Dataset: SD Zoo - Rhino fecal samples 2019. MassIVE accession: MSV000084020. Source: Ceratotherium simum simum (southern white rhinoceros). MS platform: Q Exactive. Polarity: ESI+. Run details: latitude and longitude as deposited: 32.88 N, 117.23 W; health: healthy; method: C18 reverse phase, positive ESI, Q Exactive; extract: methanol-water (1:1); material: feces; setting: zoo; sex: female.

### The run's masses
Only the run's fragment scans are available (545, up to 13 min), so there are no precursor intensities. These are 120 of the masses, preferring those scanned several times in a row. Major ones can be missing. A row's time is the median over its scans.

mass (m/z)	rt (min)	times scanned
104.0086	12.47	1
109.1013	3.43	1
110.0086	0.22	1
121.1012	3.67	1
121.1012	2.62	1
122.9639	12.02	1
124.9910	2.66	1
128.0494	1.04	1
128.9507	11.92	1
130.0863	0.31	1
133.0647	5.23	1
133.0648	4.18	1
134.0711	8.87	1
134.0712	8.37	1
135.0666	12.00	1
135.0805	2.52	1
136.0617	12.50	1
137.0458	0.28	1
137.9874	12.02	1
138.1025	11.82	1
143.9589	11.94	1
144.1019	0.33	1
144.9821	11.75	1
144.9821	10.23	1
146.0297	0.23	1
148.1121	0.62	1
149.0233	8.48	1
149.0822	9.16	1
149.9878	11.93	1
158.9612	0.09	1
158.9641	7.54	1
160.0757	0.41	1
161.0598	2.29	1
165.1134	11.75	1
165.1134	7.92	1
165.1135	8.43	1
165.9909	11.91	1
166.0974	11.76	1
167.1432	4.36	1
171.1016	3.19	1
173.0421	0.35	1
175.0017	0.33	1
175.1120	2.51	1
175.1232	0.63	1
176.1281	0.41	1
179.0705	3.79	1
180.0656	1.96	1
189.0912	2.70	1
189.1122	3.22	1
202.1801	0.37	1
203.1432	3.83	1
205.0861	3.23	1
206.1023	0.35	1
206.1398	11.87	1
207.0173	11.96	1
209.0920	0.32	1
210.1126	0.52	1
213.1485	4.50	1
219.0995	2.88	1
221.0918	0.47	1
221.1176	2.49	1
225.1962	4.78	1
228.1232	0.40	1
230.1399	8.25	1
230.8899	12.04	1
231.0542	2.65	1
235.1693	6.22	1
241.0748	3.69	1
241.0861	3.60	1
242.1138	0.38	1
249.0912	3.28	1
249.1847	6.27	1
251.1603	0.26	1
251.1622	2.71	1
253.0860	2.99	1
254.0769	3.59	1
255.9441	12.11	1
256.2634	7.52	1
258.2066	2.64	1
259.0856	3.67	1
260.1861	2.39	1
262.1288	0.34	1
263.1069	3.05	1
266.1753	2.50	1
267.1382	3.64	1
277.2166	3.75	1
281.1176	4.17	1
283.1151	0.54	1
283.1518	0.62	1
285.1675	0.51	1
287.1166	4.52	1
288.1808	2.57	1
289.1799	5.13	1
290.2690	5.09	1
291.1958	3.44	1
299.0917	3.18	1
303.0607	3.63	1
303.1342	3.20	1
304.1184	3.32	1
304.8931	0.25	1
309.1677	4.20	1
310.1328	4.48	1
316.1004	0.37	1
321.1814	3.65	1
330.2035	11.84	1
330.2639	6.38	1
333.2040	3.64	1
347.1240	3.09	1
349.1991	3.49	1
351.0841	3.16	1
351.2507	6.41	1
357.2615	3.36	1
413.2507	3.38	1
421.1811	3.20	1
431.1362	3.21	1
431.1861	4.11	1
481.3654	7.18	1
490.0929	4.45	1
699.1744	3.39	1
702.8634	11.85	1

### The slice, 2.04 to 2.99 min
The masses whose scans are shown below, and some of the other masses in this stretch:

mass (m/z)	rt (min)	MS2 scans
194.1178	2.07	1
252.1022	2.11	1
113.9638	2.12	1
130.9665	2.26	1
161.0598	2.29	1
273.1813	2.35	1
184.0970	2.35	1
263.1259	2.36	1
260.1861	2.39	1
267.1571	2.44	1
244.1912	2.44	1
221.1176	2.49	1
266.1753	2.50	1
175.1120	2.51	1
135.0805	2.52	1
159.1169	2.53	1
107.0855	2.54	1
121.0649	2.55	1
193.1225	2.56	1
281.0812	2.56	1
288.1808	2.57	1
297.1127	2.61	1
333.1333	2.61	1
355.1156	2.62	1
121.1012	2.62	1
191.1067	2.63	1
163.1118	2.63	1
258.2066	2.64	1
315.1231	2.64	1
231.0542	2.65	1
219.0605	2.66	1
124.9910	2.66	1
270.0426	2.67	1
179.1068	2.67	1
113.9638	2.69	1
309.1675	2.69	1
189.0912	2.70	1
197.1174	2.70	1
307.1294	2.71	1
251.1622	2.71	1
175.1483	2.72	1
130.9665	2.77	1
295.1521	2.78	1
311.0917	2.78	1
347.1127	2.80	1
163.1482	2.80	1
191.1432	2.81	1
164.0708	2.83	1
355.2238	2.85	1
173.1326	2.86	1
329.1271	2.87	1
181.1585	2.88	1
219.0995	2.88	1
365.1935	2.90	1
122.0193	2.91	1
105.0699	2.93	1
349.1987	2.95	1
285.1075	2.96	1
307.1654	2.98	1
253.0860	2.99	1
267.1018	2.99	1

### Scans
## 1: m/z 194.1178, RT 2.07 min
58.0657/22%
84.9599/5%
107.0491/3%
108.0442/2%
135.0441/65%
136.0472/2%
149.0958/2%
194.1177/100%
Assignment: [M]+ of C11H16NO2; best candidate, uncertain: (4-carboxyphenyl)methyl-trimethylazanium, C[N+](C)(C)Cc1ccc(C(=O)O)cc1.
Annotated peaks: m/z 58.0657 C3H8N+ (loss of C8H8O2) | m/z 107.0491 C7H7O+ (loss of C4H9NO) | m/z 135.0441 C8H7O2+ (loss of C3H9N) | m/z 194.1177 C11H16NO2+ precursor
Ranked candidates for C11H16NO2 [M]+: (4-carboxyphenyl)methyl-trimethylazanium, C[N+](C)(C)Cc1ccc(C(=O)O)cc1, p=0.57 | (3-carboxyphenyl)methyl-trimethylazanium, C[N+](C)(C)Cc1cccc(C(=O)O)c1, p=0.06 | something else, p=0.37

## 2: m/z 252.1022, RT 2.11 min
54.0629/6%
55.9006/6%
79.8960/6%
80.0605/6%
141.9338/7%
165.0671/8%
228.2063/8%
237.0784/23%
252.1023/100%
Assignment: Ion formula probably C16H14NO2+. A better scan would help confirm this.

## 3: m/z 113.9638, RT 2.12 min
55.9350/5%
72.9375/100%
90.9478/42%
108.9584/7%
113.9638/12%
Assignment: Likely inorganic or metal-containing ion.

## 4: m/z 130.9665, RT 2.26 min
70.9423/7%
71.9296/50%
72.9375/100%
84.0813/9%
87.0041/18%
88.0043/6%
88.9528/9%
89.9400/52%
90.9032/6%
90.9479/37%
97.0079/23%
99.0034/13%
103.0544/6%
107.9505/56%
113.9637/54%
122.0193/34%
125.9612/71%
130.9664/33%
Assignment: Likely inorganic or metal-containing ion.

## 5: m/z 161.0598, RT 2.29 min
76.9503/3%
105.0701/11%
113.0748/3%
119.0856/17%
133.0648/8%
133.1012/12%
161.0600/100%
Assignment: Ion formula C10H9O2+; adduct and structure open.

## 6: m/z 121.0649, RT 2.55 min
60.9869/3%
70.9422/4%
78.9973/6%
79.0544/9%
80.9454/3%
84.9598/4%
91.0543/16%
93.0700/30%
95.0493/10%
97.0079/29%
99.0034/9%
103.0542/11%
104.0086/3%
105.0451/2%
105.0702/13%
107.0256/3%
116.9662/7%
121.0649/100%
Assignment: Ion formula C8H9O+; adduct and structure open. May be an in-source fragment.

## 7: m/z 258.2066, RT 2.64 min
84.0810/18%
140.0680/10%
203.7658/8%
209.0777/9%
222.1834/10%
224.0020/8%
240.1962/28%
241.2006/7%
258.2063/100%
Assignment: Ion formula C14H28NO3+; adduct and structure open.

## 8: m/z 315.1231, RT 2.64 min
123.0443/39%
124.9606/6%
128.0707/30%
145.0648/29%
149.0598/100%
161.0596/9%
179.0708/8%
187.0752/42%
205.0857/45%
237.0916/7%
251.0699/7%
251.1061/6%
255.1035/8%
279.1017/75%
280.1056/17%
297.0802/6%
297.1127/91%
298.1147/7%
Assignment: C18H19O5+; most likely C18H18O5 as [M+H]+. No structure assigned.
Annotated peaks: m/z 123.0443 C7H7O2+ (loss of C11H12O3) | m/z 145.0648 C10H9O+ (loss of C8H10O4) | m/z 149.0598 C9H9O2+ (loss of C9H10O3) | m/z 161.0596 C10H9O2+ (loss of C8H10O3) | m/z 179.0708 C10H11O3+ (loss of C8H8O2) | m/z 187.0752 C12H11O2+ (loss of C6H8O3) | m/z 205.0857 C12H13O3+ (loss of C6H6O2) | m/z 237.0916 C16H13O2+ (loss of C2H6O3) | m/z 251.0699 C16H11O3+ | m/z 251.1061 C17H15O2+ (loss of CH2O2 + H2O) | m/z 279.1017 C18H15O3+ (loss of 2 H2O) | m/z 297.1127 C18H17O4+ (loss of H2O)
Ranked candidates for C18H18O5 [M+H]+: 4-Hydroxyenterolactone, O=C1OCC(Cc2cccc(O)c2)C1Cc1ccc(O)c(O)c1, p=0.14 | 4'-Hydroxyenterolactone, O=C1OCC(Cc2ccc(O)c(O)c2)C1Cc1cccc(O)c1, p=0.11 | 5-Hydroxyenterolactone, O=C1OCC(Cc2cccc(O)c2)C1Cc1cc(O)cc(O)c1, p=0.05 | 2'-Hydroxyenterolactone, O=C1OCC(Cc2cccc(O)c2O)C1Cc1cccc(O)c1, p=0.05 | 2-Hydroxyenterolactone, O=C1OCC(Cc2cccc(O)c2)C1Cc1cccc(O)c1O, p=0.04 | something else, p=0.61

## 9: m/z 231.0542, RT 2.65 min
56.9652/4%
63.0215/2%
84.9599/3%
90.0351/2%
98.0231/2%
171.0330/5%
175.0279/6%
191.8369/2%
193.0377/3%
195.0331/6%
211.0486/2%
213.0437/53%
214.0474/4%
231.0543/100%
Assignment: Likely metal adduct ion.

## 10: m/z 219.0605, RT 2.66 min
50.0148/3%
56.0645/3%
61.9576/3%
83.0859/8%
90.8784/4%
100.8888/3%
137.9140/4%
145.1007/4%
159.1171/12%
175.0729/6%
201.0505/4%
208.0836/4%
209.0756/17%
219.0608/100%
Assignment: Losses from the precursor: H2O to 201.0505.

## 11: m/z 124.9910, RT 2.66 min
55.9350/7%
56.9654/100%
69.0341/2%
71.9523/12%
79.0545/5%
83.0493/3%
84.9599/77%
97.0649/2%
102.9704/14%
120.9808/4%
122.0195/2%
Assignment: Likely inorganic or metal-containing ion.

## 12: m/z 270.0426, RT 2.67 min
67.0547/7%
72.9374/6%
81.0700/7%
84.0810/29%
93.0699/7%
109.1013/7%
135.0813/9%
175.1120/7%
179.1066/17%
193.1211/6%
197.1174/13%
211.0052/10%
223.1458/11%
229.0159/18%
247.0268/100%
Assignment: Low-mass fragments fit 93.0699 C7H9+, 84.0810 C5H10N+, 81.0700 C6H9+, 67.0547 C5H7+. Commonly read as 84.0810 (lysine or pipecolate immonium), though other structures fit.

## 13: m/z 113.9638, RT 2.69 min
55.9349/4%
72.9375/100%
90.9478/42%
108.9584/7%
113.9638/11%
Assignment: Reads as iron adduct ion (FeC2H4NO+).

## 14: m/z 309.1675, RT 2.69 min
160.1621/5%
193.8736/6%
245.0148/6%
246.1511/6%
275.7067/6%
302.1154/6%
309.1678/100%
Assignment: Ion formula C15H26NaO5+; adduct and structure open. Another ion of the same compound would help confirm this.

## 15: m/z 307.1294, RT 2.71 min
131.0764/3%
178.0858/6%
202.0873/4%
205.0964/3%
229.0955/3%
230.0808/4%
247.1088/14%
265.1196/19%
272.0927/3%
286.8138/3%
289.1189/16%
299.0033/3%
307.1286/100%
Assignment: C15H19N2O5+; most likely C15H18N2O5 as [M+H]+. No structure assigned.
Annotated peaks: m/z 178.0858 C10H12NO2+ (loss of C5H7NO3) | m/z 202.0873 C12H12NO2+ (loss of C3H7NO3) | m/z 205.0964 C11H13N2O2+ (loss of C4H6O3) | m/z 229.0955 C10H15NO5+• | m/z 230.0808 C13H12NO3+ (loss of C2H7NO2) | m/z 247.1088 C13H15N2O3+ (loss of C2H4O2) | m/z 272.0927 C15H14NO4+ (loss of H2O + NH3) | m/z 289.1189 C15H17N2O4+ (loss of H2O) | m/z 307.1286 C15H19N2O5+ precursor

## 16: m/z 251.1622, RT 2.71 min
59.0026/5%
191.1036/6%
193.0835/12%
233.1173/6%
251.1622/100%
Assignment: Ion formula probably C13H24NaO3+.
Annotated peaks: m/z 191.1036 C10H16NaO2+ (loss of C3H8O) | m/z 193.0835 C9H14NaO3+ (loss of C4H10) | m/z 251.1622 C13H24NaO3+ precursor
Ranked candidates for C13H24O3 [M+Na]+: 7-methoxydodec-4(E)-enoic acid, CCCCCC(CC=CCCC(=O)O)OC, p=0.07 | C=CCCCC1CC(CCO)OC(C)(C)O1, p=0.03 | something else, p=0.90

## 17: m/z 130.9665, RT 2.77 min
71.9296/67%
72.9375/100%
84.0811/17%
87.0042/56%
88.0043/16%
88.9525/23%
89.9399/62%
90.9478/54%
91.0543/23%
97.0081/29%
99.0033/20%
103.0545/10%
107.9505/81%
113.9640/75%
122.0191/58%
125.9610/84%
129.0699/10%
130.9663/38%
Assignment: Reads as iron adduct ion (FeC2H5NO2+).

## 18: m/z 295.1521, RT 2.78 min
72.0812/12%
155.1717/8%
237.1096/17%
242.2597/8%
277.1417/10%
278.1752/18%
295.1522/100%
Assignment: Ion formula probably C14H24NaO5+. A better scan would help confirm this.

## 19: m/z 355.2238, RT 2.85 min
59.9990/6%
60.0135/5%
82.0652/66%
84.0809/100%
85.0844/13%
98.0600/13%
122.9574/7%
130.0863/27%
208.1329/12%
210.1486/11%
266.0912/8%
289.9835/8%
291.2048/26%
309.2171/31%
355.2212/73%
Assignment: Low-mass fragments fit 130.0863 C6H12NO2+, 98.0600 C5H8NO+, 84.0809 C5H10N+, 82.0652 C5H8N+. Commonly read as 84.0809 (lysine or pipecolate immonium), though other structures fit. Candidate ion formulas, none certain: C18H31N2O5+, score 0.46.

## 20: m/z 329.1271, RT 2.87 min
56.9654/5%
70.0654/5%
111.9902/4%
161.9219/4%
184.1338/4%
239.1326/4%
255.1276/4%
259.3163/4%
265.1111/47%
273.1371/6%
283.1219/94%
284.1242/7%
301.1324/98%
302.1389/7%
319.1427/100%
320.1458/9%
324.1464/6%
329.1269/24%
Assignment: Losses from the precursor: CO to 301.1324, CH2O2 to 283.1219, CH2O2 + H2O to 265.1111. Low-mass fragments fit 70.0654 C4H8N+.

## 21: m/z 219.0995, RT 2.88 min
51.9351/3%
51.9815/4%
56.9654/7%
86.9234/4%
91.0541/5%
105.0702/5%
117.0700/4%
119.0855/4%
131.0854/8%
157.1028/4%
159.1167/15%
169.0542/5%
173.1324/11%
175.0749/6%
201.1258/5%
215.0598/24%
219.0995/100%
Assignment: Ion formula C11H16NaO3+; adduct and structure open. Another ion of the same compound would help confirm this.

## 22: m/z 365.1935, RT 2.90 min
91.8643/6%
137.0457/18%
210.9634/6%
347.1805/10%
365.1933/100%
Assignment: Ion formula probably C18H30NaO6+. A better scan would help confirm this.

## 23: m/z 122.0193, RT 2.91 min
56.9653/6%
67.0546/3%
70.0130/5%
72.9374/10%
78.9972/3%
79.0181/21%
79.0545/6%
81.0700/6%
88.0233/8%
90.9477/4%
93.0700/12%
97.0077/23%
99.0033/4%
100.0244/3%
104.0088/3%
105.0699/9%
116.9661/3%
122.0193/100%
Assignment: Losses from the precursor: H2O to 104.0088.

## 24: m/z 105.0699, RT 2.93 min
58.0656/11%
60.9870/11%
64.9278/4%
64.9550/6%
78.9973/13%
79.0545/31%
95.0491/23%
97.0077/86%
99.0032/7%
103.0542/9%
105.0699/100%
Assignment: Ion formula C8H9+; adduct and structure open. Some main peaks are unassigned, so the spectrum may be mixed.

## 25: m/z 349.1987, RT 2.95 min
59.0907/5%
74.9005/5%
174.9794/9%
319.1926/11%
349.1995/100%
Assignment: Ion formula probably C18H30NaO5+. A better scan would help confirm this.

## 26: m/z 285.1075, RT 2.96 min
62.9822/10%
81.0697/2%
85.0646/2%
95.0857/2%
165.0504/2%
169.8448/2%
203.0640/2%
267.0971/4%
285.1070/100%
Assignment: Losses from the precursor: H2O to 267.0971. Low-mass fragments fit 95.0857 C7H11+, 85.0646 C5H9O+, 81.0697 C6H9+.

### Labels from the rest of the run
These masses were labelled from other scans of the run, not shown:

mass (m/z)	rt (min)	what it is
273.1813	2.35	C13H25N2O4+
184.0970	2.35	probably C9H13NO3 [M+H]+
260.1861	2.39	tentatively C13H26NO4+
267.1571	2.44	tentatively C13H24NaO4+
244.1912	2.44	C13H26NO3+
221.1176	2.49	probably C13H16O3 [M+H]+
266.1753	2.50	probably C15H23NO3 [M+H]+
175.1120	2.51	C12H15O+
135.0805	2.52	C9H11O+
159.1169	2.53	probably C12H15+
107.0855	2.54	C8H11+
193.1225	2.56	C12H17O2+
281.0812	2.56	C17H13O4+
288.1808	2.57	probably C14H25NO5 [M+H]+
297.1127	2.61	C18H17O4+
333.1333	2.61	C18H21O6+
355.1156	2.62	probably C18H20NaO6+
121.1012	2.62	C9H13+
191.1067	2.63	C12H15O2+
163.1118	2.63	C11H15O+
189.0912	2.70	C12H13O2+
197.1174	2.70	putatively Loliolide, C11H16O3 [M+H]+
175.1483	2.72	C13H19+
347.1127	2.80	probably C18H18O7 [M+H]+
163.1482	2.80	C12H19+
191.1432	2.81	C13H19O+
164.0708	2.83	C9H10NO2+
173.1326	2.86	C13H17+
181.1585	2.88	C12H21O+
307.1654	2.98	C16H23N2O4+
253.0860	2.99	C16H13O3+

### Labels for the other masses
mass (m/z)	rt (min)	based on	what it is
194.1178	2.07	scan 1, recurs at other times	tentatively (4-carboxyphenyl)methyl-trimethylazanium, C11H16NO2 [M]+, usually a lab contaminant (perhaps background, or a peak's tail)
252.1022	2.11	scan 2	tentatively C16H14NO2+
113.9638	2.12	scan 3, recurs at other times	probably an inorganic or metal-containing ion (perhaps background, or a peak's tail)
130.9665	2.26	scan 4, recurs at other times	probably an inorganic or metal-containing ion (perhaps background, or a peak's tail)
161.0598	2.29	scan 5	probably C10H9O2+
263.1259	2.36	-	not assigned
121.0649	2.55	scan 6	probably C8H9O+
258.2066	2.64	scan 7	probably C14H28NO3+
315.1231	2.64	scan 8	probably C18H18O5 [M+H]+
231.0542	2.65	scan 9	probably a metal adduct ion
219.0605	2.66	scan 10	not assigned
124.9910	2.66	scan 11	probably an inorganic or metal-containing ion
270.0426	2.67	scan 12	not assigned
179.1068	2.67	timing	probably [M+H-H2O]+ of the molecule that gives 197.1174 (putatively Loliolide)
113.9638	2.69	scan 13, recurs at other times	probably an iron adduct ion (perhaps background, or a peak's tail)
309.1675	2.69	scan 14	probably C15H26NaO5+
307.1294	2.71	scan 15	probably C15H18N2O5 [M+H]+
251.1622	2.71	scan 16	tentatively C13H24NaO3+
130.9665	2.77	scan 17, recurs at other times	probably an iron adduct ion (perhaps background, or a peak's tail)
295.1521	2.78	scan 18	tentatively C14H24NaO5+
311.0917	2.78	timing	probably [M+H-2H2O]+ of the molecule that gives 347.1127 (C18H18O7)
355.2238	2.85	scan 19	not assigned
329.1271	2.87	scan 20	not assigned
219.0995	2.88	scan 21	probably C11H16NaO3+
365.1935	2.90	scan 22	tentatively C18H30NaO6+
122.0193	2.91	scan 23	not assigned
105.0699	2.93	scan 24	probably C8H9+ (the spectrum may be mixed)
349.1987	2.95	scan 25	tentatively C18H30NaO5+
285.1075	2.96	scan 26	not assigned
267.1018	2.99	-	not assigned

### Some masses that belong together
- At 2.70 min, 2 masses probably come from one molecule, putatively Loliolide (C11H16O3): 197.1174 [M+H]+ and 179.1068 [M+H-H2O]+.
- At 2.80 min, 2 masses probably come from one molecule, C18H18O7: 347.1127 [M+H]+ and 311.0917 [M+H-2H2O]+.